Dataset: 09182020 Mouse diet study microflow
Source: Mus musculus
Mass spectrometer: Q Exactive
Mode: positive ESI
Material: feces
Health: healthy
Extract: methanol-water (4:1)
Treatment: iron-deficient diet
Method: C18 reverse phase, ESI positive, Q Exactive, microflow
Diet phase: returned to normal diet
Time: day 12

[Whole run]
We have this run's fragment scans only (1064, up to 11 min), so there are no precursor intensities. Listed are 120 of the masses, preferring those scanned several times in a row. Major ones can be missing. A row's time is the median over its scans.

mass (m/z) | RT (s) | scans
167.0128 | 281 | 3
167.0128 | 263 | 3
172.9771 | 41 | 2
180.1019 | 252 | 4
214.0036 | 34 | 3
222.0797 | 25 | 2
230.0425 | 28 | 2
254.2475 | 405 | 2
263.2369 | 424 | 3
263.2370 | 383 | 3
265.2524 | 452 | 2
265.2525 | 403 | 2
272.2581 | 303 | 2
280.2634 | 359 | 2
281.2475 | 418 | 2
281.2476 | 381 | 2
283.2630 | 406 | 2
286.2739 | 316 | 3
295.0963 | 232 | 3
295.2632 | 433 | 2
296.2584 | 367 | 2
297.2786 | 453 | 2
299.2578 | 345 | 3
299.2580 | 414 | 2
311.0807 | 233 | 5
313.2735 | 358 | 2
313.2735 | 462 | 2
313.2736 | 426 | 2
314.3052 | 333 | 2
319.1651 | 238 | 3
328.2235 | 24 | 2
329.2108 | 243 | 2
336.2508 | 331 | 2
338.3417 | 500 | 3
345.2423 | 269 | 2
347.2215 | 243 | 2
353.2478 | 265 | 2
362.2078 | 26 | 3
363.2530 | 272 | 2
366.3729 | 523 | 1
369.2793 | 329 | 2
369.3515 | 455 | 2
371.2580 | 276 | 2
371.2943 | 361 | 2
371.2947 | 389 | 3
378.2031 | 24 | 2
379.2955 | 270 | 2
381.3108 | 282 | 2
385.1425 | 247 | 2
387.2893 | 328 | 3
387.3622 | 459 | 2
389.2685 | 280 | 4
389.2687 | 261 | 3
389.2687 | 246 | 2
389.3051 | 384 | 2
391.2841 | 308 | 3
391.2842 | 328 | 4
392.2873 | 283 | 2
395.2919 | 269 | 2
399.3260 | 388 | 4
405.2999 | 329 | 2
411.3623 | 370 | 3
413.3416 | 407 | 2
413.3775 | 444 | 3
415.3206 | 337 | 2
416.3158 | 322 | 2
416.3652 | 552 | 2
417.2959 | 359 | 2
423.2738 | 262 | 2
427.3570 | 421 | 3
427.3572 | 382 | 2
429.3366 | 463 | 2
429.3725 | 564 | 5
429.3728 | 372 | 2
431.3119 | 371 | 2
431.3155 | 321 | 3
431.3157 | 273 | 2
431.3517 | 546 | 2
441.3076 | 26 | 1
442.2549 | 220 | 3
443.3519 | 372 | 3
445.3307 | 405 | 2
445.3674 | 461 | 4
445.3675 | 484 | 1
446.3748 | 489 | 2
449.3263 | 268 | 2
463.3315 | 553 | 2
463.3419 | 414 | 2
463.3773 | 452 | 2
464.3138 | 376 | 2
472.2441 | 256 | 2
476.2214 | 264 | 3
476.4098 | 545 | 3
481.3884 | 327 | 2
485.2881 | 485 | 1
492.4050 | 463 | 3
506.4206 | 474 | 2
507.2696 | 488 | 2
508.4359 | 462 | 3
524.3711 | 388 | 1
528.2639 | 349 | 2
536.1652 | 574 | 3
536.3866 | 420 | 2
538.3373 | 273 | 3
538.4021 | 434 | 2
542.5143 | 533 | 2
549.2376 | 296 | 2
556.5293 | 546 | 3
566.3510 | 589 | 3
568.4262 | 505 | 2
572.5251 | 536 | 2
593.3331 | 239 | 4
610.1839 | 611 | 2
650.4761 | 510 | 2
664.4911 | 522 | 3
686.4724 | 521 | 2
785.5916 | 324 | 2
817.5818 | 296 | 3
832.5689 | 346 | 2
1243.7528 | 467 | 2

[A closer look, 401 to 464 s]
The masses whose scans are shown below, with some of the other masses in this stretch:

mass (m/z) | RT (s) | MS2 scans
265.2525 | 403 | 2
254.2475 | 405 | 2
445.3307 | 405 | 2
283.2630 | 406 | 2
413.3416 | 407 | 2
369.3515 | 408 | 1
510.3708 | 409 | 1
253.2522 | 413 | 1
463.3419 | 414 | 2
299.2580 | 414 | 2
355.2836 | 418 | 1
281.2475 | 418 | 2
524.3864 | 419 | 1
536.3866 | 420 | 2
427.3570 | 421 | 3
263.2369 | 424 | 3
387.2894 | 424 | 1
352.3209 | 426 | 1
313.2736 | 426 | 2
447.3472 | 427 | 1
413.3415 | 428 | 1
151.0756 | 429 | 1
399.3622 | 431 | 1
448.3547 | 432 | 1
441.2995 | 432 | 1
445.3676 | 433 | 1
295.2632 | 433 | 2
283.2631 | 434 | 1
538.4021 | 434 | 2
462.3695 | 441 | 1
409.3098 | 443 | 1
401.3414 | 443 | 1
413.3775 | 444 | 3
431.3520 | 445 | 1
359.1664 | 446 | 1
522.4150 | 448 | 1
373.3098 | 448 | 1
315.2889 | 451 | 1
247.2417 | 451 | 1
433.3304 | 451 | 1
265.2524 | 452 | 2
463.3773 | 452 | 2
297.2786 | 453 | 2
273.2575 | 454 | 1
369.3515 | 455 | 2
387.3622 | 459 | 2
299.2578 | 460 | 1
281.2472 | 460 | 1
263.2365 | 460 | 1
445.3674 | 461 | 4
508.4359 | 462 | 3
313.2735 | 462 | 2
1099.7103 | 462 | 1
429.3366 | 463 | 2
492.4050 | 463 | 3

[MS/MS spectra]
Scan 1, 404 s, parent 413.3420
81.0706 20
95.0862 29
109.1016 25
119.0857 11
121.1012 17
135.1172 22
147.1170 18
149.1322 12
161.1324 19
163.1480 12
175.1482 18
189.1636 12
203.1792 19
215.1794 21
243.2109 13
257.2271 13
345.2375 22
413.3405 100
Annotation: Ion formula C28H45O2+; adduct and structure open. Likely class: Steroids and steroid derivatives.
Fragment ions: m/z 81.0706 C6H9+; m/z 95.0862 C7H11+; m/z 109.1016 C8H13+; m/z 119.0857 C9H11+; m/z 147.1170 C11H15+; m/z 149.1322 C11H17+; m/z 161.1324 C12H17+; m/z 163.1480 C12H19+; m/z 175.1482 C13H19+; m/z 189.1636 C14H21+; m/z 203.1792 C15H23+; m/z 215.1794 C16H23+; m/z 243.2109 C18H27+; m/z 257.2271 C19H29+; m/z 413.3405 precursor

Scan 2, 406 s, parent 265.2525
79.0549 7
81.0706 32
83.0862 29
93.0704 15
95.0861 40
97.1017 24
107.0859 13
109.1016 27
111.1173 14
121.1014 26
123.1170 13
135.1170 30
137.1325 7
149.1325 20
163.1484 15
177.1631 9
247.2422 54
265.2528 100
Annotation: Ion formula C18H33O+; adduct and structure open.
Fragment ions: m/z 79.0549 C6H7+; m/z 81.0706 C6H9+; m/z 83.0862 C6H11+; m/z 93.0704 C7H9+; m/z 95.0861 C7H11+; m/z 97.1017 C7H13+; m/z 107.0859 C8H11+; m/z 109.1016 C8H13+; m/z 111.1173 C8H15+; m/z 123.1170 C9H15+; m/z 137.1325 C10H17+; m/z 149.1325 C11H17+; m/z 163.1484 C12H19+; m/z 247.2422 C18H31+ (H2O lost); m/z 265.2528 precursor

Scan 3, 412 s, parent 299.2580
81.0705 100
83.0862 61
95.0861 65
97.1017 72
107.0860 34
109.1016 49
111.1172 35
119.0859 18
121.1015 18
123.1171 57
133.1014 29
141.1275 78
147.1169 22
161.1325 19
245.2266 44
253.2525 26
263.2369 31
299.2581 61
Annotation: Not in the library, but it fragments like FA 18:2 offset by +18.0106 = +H2O. That gives C18H35O3+. Reads as water added: a hydrated form, or a less dehydrated ion of the same compound. The link is tentative.
Fragment ions: m/z 81.0705 C6H9+; m/z 83.0862 C6H11+; m/z 95.0861 C7H11+; m/z 97.1017 C7H13+; m/z 107.0860 C8H11+; m/z 109.1016 C8H13+; m/z 111.1172 C8H15+; m/z 119.0859 C9H11+; m/z 123.1171 C9H15+; m/z 133.1014 C10H13+; m/z 141.1275 C9H17O+; m/z 147.1169 C11H15+; m/z 161.1325 C12H17+; m/z 245.2266 C18H29+ (3 H2O lost); m/z 263.2369 C18H31O+ (2 H2O lost); m/z 299.2581 precursor

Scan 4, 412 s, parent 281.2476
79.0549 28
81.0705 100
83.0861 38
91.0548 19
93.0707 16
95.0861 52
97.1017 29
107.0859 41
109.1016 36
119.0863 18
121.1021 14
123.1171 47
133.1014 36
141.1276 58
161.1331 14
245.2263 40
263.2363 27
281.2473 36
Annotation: Ion formula C18H33O2+; adduct and structure open.
Fragment ions: m/z 79.0549 C6H7+; m/z 81.0705 C6H9+; m/z 83.0861 C6H11+; m/z 91.0548 C7H7+; m/z 93.0707 C7H9+; m/z 95.0861 C7H11+; m/z 97.1017 C7H13+; m/z 107.0859 C8H11+; m/z 109.1016 C8H13+; m/z 119.0863 C9H11+; m/z 123.1171 C9H15+; m/z 133.1014 C10H13+; m/z 141.1276 C9H17O+; m/z 245.2263 C18H29+ (2 H2O lost); m/z 281.2473 precursor

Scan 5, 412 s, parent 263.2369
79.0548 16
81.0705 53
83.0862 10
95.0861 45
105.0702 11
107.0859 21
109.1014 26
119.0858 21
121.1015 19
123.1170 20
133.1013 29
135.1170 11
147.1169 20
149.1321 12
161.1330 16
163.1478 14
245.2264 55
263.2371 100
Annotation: Ion formula C18H31O+; adduct and structure open. Likely class: Fatty Acyls.
Fragment ions: m/z 79.0548 C6H7+; m/z 81.0705 C6H9+; m/z 83.0862 C6H11+; m/z 95.0861 C7H11+; m/z 105.0702 C8H9+; m/z 107.0859 C8H11+; m/z 109.1014 C8H13+; m/z 119.0858 C9H11+; m/z 123.1170 C9H15+; m/z 133.1013 C10H13+; m/z 147.1169 C11H15+; m/z 149.1321 C11H17+; m/z 161.1330 C12H17+; m/z 163.1478 C12H19+; m/z 245.2264 C18H29+ (H2O lost); m/z 263.2371 precursor

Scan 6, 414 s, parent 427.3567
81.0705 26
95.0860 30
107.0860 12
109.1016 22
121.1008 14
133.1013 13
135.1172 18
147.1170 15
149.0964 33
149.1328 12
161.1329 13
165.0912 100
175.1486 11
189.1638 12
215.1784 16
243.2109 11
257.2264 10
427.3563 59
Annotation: Ion formula C29H47O2+; adduct and structure open.
Fragment ions: m/z 81.0705 C6H9+; m/z 95.0860 C7H11+; m/z 107.0860 C8H11+; m/z 109.1016 C8H13+; m/z 133.1013 C10H13+; m/z 147.1170 C11H15+; m/z 149.0964 C10H13O+; m/z 149.1328 C11H17+; m/z 161.1329 C12H17+; m/z 165.0912 C10H13O2+; m/z 175.1486 C13H19+; m/z 189.1638 C14H21+; m/z 243.2109 C18H27+; m/z 257.2264 C19H29+; m/z 427.3563 precursor
Possible structures for C29H48O3 [M+H-H2O]+ (probability): CC(CCCC(C)C1CCC2C3CC=C4CC(O)CCC4(C)C3CCC12C)CCC(=O)O, p=6%; CC(C)CCCC(C)C1CCC2C3CC=C4CC(OCC(=O)O)CCC4(C)C3CCC12C, p=4%; other, p=90%

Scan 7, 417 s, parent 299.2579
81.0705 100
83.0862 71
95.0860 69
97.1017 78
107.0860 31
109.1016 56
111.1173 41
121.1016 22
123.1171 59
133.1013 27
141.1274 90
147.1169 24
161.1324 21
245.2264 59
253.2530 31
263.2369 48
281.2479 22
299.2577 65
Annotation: Ion formula C18H35O3+; adduct and structure open.
Fragment ions: m/z 81.0705 C6H9+; m/z 83.0862 C6H11+; m/z 95.0860 C7H11+; m/z 97.1017 C7H13+; m/z 107.0860 C8H11+; m/z 109.1016 C8H13+; m/z 111.1173 C8H15+; m/z 123.1171 C9H15+; m/z 133.1013 C10H13+; m/z 141.1274 C9H17O+; m/z 147.1169 C11H15+; m/z 161.1324 C12H17+; m/z 245.2264 C18H29+ (3 H2O lost); m/z 253.2530 C17H33O+ (CH2O2 lost); m/z 263.2369 C18H31O+ (2 H2O lost); m/z 281.2479 C18H33O2+ (H2O lost); m/z 299.2577 precursor

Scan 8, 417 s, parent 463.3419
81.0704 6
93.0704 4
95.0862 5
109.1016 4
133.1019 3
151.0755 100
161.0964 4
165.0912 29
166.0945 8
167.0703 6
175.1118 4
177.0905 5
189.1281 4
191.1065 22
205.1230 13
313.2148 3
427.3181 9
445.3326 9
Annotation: Ion formula C28H47O5+; adduct and structure open.
Fragment ions: m/z 81.0704 C6H9+; m/z 95.0862 C7H11+; m/z 109.1016 C8H13+; m/z 151.0755 C9H11O2+; m/z 165.0912 C10H13O2+; m/z 167.0703 C9H11O3+; m/z 175.1118 C12H15O+; m/z 177.0905 C11H13O2+; m/z 191.1065 C12H15O2+; m/z 205.1230 C13H17O2+; m/z 445.3326 C28H45O4+ (H2O lost)

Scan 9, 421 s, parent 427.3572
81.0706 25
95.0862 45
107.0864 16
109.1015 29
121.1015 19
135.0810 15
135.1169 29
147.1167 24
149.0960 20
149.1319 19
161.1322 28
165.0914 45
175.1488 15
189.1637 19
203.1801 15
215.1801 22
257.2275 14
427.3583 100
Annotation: Ion formula C29H47O2+; adduct and structure open.
Fragment ions: m/z 81.0706 C6H9+; m/z 95.0862 C7H11+; m/z 107.0864 C8H11+; m/z 109.1015 C8H13+; m/z 135.0810 C9H11O+; m/z 147.1167 C11H15+; m/z 149.0960 C10H13O+; m/z 149.1319 C11H17+; m/z 161.1322 C12H17+; m/z 165.0914 C10H13O2+; m/z 175.1488 C13H19+; m/z 189.1637 C14H21+; m/z 203.1801 C15H23+; m/z 215.1801 C16H23+; m/z 257.2275 C19H29+; m/z 427.3583 precursor

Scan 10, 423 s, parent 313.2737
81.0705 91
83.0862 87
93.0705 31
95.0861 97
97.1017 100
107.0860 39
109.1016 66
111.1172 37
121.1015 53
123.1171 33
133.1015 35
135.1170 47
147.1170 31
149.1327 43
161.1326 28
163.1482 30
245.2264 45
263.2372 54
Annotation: Ion formula C19H37O3+; adduct and structure open. Likely class: Fatty Acyls.
Fragment ions: m/z 81.0705 C6H9+; m/z 83.0862 C6H11+; m/z 93.0705 C7H9+; m/z 95.0861 C7H11+; m/z 97.1017 C7H13+; m/z 107.0860 C8H11+; m/z 109.1016 C8H13+; m/z 111.1172 C8H15+; m/z 123.1171 C9H15+; m/z 133.1015 C10H13+; m/z 147.1170 C11H15+; m/z 149.1327 C11H17+; m/z 161.1326 C12H17+; m/z 163.1482 C12H19+; m/z 245.2264 C18H29+; m/z 263.2372 C18H31O+

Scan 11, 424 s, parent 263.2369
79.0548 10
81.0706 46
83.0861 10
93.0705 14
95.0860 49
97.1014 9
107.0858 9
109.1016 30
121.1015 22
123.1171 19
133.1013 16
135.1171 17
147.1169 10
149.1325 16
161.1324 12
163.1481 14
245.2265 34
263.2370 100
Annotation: Ion formula C18H31O+; adduct and structure open.
Fragment ions: m/z 79.0548 C6H7+; m/z 81.0706 C6H9+; m/z 83.0861 C6H11+; m/z 93.0705 C7H9+; m/z 95.0860 C7H11+; m/z 97.1014 C7H13+; m/z 107.0858 C8H11+; m/z 109.1016 C8H13+; m/z 123.1171 C9H15+; m/z 133.1013 C10H13+; m/z 147.1169 C11H15+; m/z 149.1325 C11H17+; m/z 161.1324 C12H17+; m/z 163.1481 C12H19+; m/z 245.2265 C18H29+ (H2O lost); m/z 263.2370 precursor

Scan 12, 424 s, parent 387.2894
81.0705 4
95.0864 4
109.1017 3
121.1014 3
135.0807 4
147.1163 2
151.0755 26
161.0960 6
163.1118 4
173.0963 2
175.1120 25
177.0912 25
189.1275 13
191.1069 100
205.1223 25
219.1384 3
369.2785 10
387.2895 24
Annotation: Best ion formula, uncertain: C25H39O3+.
Fragment ions: m/z 95.0864 C7H11+; m/z 135.0807 C9H11O+; m/z 151.0755 C9H11O2+; m/z 161.0960 C11H13O+; m/z 175.1120 C12H15O+; m/z 177.0912 C11H13O2+; m/z 189.1275 C13H17O+; m/z 191.1069 C12H15O2+; m/z 205.1223 C13H17O2+; m/z 369.2785 C25H37O2+ (H2O lost); m/z 387.2895 precursor

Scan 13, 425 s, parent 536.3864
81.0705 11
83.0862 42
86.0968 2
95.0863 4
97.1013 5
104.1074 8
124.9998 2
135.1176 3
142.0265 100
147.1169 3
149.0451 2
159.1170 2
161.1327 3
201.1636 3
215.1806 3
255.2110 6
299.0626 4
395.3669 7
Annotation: C31H55NO4P+; most likely C31H54NO4P as [M+H]+. No structure assigned.
Fragment ions: m/z 81.0705 C6H9+; m/z 83.0862 C6H11+; m/z 97.1013 C7H13+; m/z 104.1074 C5H14NO+; m/z 142.0265 C2H9NO4P+; m/z 255.2110 C19H27+; m/z 395.3669 C29H47+
Possible structures for C31H54NO4P [M+H]+ (probability): CCC(C=CC(C)C1CCC2C3CC=C4CC(OP(=O)(O)OCCN)CCC4(C)C3CCC12C)C(C)C (in silico), p=22%; other, p=78%

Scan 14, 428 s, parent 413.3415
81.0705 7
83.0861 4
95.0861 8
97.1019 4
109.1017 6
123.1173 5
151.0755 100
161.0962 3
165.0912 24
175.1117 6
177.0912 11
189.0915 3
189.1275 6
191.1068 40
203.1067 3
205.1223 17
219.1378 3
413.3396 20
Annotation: Ion formula C28H45O2+; adduct and structure open. Likely class: Prenol lipids.
Fragment ions: m/z 81.0705 C6H9+; m/z 95.0861 C7H11+; m/z 109.1017 C8H13+; m/z 123.1173 C9H15+; m/z 151.0755 C9H11O2+; m/z 165.0912 C10H13O2+; m/z 175.1117 C12H15O+; m/z 177.0912 C11H13O2+; m/z 189.1275 C13H17O+; m/z 191.1068 C12H15O2+; m/z 205.1223 C13H17O2+; m/z 413.3396 precursor

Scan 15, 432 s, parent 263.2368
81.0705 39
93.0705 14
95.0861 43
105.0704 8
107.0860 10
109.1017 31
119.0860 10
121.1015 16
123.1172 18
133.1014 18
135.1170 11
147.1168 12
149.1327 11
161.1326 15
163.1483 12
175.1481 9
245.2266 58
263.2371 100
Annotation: Ion formula C18H31O+; adduct and structure open. Likely class: Fatty Acyls. May be an in-source fragment.
Fragment ions: m/z 81.0705 C6H9+; m/z 93.0705 C7H9+; m/z 95.0861 C7H11+; m/z 105.0704 C8H9+; m/z 107.0860 C8H11+; m/z 109.1017 C8H13+; m/z 119.0860 C9H11+; m/z 123.1172 C9H15+; m/z 133.1014 C10H13+; m/z 147.1168 C11H15+; m/z 149.1327 C11H17+; m/z 161.1326 C12H17+; m/z 163.1483 C12H19+; m/z 175.1481 C13H19+ (C5H12O lost); m/z 245.2266 C18H29+ (H2O lost); m/z 263.2371 precursor

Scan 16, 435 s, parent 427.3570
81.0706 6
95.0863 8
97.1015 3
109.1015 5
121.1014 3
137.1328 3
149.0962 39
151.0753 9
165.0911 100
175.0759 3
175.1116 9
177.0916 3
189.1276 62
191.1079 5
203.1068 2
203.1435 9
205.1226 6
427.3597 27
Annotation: Best ion formula, uncertain: C29H47O2+.
Fragment ions: m/z 81.0706 C6H9+; m/z 95.0863 C7H11+; m/z 109.1015 C8H13+; m/z 149.0962 C10H13O+; m/z 151.0753 C9H11O2+; m/z 165.0911 C10H13O2+; m/z 175.1116 C12H15O+; m/z 189.1276 C13H17O+; m/z 191.1079 C12H15O2+; m/z 203.1435 C14H19O+; m/z 205.1226 C13H17O2+; m/z 427.3597 precursor

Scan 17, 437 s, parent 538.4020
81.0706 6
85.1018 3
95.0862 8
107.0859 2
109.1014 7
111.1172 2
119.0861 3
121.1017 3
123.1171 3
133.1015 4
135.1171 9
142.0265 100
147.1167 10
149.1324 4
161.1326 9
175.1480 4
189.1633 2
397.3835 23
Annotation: [M+H]+ of C31H56NO4P; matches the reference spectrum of CCC(CCC(C)C1CCC2C3CC=C4CC(OP(=O)(O)OCCN)CCC4(C)C3CCC12C)C(C)C.
Fragment ions: m/z 81.0706 C6H9+; m/z 85.1018 C6H13+ (*C(CC)C(C)C); m/z 95.0862 C7H11+; m/z 107.0859 C8H11+; m/z 109.1014 C8H13+; m/z 119.0861 C9H11+; m/z 123.1171 C9H15+; m/z 133.1015 C10H13+; m/z 142.0265 C2H9NO4P+; m/z 147.1167 C11H15+; m/z 149.1324 C11H17+; m/z 161.1326 C12H17+; m/z 175.1480 C13H19+; m/z 189.1633 C14H21+; m/z 397.3835 C29H49+

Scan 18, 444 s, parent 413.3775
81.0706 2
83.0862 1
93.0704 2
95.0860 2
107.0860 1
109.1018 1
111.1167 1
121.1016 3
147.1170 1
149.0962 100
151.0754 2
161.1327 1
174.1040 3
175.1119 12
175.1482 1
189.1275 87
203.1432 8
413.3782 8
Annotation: Ion formula C29H49O+; adduct and structure open. Likely class: Prenol lipids.
Fragment ions: m/z 149.0962 C10H13O+; m/z 175.1119 C12H15O+; m/z 189.1275 C13H17O+; m/z 203.1432 C14H19O+; m/z 413.3782 precursor

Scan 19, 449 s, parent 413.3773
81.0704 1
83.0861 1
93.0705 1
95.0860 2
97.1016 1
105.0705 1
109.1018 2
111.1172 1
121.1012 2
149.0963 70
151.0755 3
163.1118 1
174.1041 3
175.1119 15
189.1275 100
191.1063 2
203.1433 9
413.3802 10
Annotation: Ion formula C29H49O+; adduct and structure open. Likely class: Prenol lipids.
Fragment ions: m/z 149.0963 C10H13O+; m/z 175.1119 C12H15O+; m/z 189.1275 C13H17O+; m/z 203.1433 C14H19O+; m/z 413.3802 precursor

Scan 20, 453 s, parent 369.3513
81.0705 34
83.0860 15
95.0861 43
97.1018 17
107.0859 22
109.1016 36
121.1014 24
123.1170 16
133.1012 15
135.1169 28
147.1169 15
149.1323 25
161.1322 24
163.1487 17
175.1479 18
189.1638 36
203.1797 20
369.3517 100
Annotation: Ion formula C27H45+; adduct and structure open. Likely class: Steroids and steroid derivatives.
Fragment ions: m/z 81.0705 C6H9+; m/z 83.0860 C6H11+; m/z 95.0861 C7H11+; m/z 97.1018 C7H13+; m/z 107.0859 C8H11+; m/z 109.1016 C8H13+; m/z 123.1170 C9H15+; m/z 133.1012 C10H13+; m/z 147.1169 C11H15+; m/z 149.1323 C11H17+; m/z 161.1322 C12H17+; m/z 163.1487 C12H19+; m/z 175.1479 C13H19+; m/z 189.1638 C14H21+; m/z 203.1797 C15H23+; m/z 369.3517 precursor

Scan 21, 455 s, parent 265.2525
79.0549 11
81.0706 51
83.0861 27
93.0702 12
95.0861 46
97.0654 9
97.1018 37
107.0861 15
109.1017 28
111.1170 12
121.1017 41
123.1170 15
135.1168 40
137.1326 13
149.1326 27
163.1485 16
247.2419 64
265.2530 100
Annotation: Ion formula C18H33O+; adduct and structure open. Likely class: Fatty Acyls.
Fragment ions: m/z 79.0549 C6H7+; m/z 81.0706 C6H9+; m/z 83.0861 C6H11+; m/z 93.0702 C7H9+; m/z 95.0861 C7H11+; m/z 97.0654 C6H9O+; m/z 97.1018 C7H13+; m/z 107.0861 C8H11+; m/z 109.1017 C8H13+; m/z 111.1170 C8H15+; m/z 123.1170 C9H15+; m/z 137.1326 C10H17+; m/z 149.1326 C11H17+; m/z 163.1485 C12H19+; m/z 247.2419 C18H31+ (H2O lost); m/z 265.2530 precursor

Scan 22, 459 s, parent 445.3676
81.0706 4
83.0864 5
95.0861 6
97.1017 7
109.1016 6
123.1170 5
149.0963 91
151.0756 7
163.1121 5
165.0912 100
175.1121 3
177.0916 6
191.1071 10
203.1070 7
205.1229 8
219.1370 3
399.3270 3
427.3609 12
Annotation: Ion formula C29H49O3+; adduct and structure open. Likely class: Prenol lipids.
Fragment ions: m/z 83.0864 C6H11+; m/z 95.0861 C7H11+; m/z 97.1017 C7H13+; m/z 109.1016 C8H13+; m/z 123.1170 C9H15+; m/z 149.0963 C10H13O+; m/z 151.0756 C9H11O2+; m/z 163.1121 C11H15O+; m/z 165.0912 C10H13O2+; m/z 177.0916 C11H13O2+; m/z 191.1071 C12H15O2+; m/z 203.1070 C13H15O2+; m/z 205.1229 C13H17O2+

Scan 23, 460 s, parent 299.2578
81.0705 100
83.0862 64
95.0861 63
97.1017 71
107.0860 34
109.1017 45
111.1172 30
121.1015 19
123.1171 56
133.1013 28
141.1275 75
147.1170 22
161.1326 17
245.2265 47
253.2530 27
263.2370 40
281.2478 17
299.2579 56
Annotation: Ion formula C18H35O3+; adduct and structure open.
Fragment ions: m/z 81.0705 C6H9+; m/z 83.0862 C6H11+; m/z 95.0861 C7H11+; m/z 97.1017 C7H13+; m/z 107.0860 C8H11+; m/z 109.1017 C8H13+; m/z 111.1172 C8H15+; m/z 123.1171 C9H15+; m/z 133.1013 C10H13+; m/z 141.1275 C9H17O+; m/z 147.1170 C11H15+; m/z 161.1326 C12H17+; m/z 245.2265 C18H29+ (3 H2O lost); m/z 253.2530 C17H33O+ (CH2O2 lost); m/z 263.2370 C18H31O+ (2 H2O lost); m/z 281.2478 C18H33O2+ (H2O lost); m/z 299.2579 precursor

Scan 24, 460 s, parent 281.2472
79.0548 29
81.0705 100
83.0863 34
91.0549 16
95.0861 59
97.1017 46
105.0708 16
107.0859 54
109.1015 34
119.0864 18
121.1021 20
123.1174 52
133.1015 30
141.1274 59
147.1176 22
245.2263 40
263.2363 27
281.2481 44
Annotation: Ion formula C18H33O2+; adduct and structure open. Likely class: Fatty Acyls.
Fragment ions: m/z 79.0548 C6H7+; m/z 81.0705 C6H9+; m/z 83.0863 C6H11+; m/z 91.0549 C7H7+; m/z 95.0861 C7H11+; m/z 97.1017 C7H13+; m/z 105.0708 C8H9+; m/z 107.0859 C8H11+; m/z 109.1015 C8H13+; m/z 119.0864 C9H11+; m/z 123.1174 C9H15+; m/z 133.1015 C10H13+; m/z 141.1274 C9H17O+; m/z 147.1176 C11H15+; m/z 245.2263 C18H29+ (2 H2O lost); m/z 281.2481 precursor

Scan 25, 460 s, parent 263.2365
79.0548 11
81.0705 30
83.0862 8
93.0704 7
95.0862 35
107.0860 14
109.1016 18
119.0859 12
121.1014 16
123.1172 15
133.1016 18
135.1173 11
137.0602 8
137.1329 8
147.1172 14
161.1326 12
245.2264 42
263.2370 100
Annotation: Ion formula C18H31O+; adduct and structure open.
Fragment ions: m/z 79.0548 C6H7+; m/z 81.0705 C6H9+; m/z 83.0862 C6H11+; m/z 93.0704 C7H9+; m/z 95.0862 C7H11+; m/z 107.0860 C8H11+; m/z 109.1016 C8H13+; m/z 119.0859 C9H11+; m/z 123.1172 C9H15+; m/z 133.1016 C10H13+; m/z 137.1329 C10H17+; m/z 147.1172 C11H15+; m/z 161.1326 C12H17+; m/z 245.2264 C18H29+ (H2O lost); m/z 263.2370 precursor

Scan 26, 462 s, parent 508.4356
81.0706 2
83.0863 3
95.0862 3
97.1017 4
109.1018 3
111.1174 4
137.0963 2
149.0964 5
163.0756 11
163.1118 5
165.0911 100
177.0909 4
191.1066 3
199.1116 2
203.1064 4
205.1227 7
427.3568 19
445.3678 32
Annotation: Ion formula C31H58NO4+; adduct and structure open. Likely class: Prenol lipids.
Fragment ions: m/z 149.0964 C10H13O+; m/z 163.0756 C10H11O2+; m/z 163.1118 C11H15O+; m/z 165.0911 C10H13O2+; m/z 205.1227 C13H17O2+; m/z 427.3568 C29H47O2+; m/z 445.3678 C29H49O3+

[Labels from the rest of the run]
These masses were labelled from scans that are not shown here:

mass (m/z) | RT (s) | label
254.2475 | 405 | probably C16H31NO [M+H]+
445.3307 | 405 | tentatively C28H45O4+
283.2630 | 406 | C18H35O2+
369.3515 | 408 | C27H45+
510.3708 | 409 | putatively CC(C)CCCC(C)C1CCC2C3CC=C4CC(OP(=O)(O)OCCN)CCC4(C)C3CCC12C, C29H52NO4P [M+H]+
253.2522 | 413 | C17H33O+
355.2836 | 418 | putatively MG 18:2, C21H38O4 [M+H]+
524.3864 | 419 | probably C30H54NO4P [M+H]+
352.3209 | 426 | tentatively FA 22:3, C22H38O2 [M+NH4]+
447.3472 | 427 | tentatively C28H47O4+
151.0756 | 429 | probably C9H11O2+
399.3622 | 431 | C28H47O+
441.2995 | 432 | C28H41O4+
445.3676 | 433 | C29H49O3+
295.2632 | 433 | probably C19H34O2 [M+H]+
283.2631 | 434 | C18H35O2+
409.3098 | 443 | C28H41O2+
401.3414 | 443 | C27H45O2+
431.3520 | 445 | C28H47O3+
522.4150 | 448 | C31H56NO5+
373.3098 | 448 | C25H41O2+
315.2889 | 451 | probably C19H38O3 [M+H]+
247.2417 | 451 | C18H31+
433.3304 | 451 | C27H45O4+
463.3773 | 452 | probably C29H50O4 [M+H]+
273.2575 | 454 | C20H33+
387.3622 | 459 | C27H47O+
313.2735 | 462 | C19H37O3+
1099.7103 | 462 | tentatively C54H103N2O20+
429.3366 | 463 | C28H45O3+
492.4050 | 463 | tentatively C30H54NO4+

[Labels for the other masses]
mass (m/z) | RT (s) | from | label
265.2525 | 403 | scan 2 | C18H33O+
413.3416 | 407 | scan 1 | C28H45O2+
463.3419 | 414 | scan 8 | C28H47O5+
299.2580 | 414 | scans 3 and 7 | C18H35O3+
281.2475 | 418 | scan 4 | C18H33O2+
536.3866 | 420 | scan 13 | probably C31H54NO4P [M+H]+
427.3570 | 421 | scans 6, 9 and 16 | C29H47O2+
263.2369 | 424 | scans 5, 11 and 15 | C18H31O+
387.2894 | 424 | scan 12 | tentatively C25H39O3+
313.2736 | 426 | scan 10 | C19H37O3+
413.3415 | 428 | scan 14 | C28H45O2+
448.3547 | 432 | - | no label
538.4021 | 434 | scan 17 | putatively CCC(CCC(C)C1CCC2C3CC=C4CC(OP(=O)(O)OCCN)CCC4(C)C3CCC12C)C(C)C, C31H56NO4P [M+H]+
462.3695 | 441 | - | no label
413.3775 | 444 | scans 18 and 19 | C29H49O+
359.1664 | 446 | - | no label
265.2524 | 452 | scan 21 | C18H33O+
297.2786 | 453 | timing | probably [M+H-H2O]+ of the molecule that gives 315.2889 (C19H38O3)
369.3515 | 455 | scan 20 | C27H45+
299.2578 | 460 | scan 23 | C18H35O3+
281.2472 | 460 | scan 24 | C18H33O2+
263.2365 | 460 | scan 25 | C18H31O+
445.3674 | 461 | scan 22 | C29H49O3+
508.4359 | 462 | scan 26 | C31H58NO4+

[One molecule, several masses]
- At 451 s, 2 masses probably come from one molecule, C19H38O3: 315.2889 [M+H]+ and 297.2786 [M+H-H2O]+.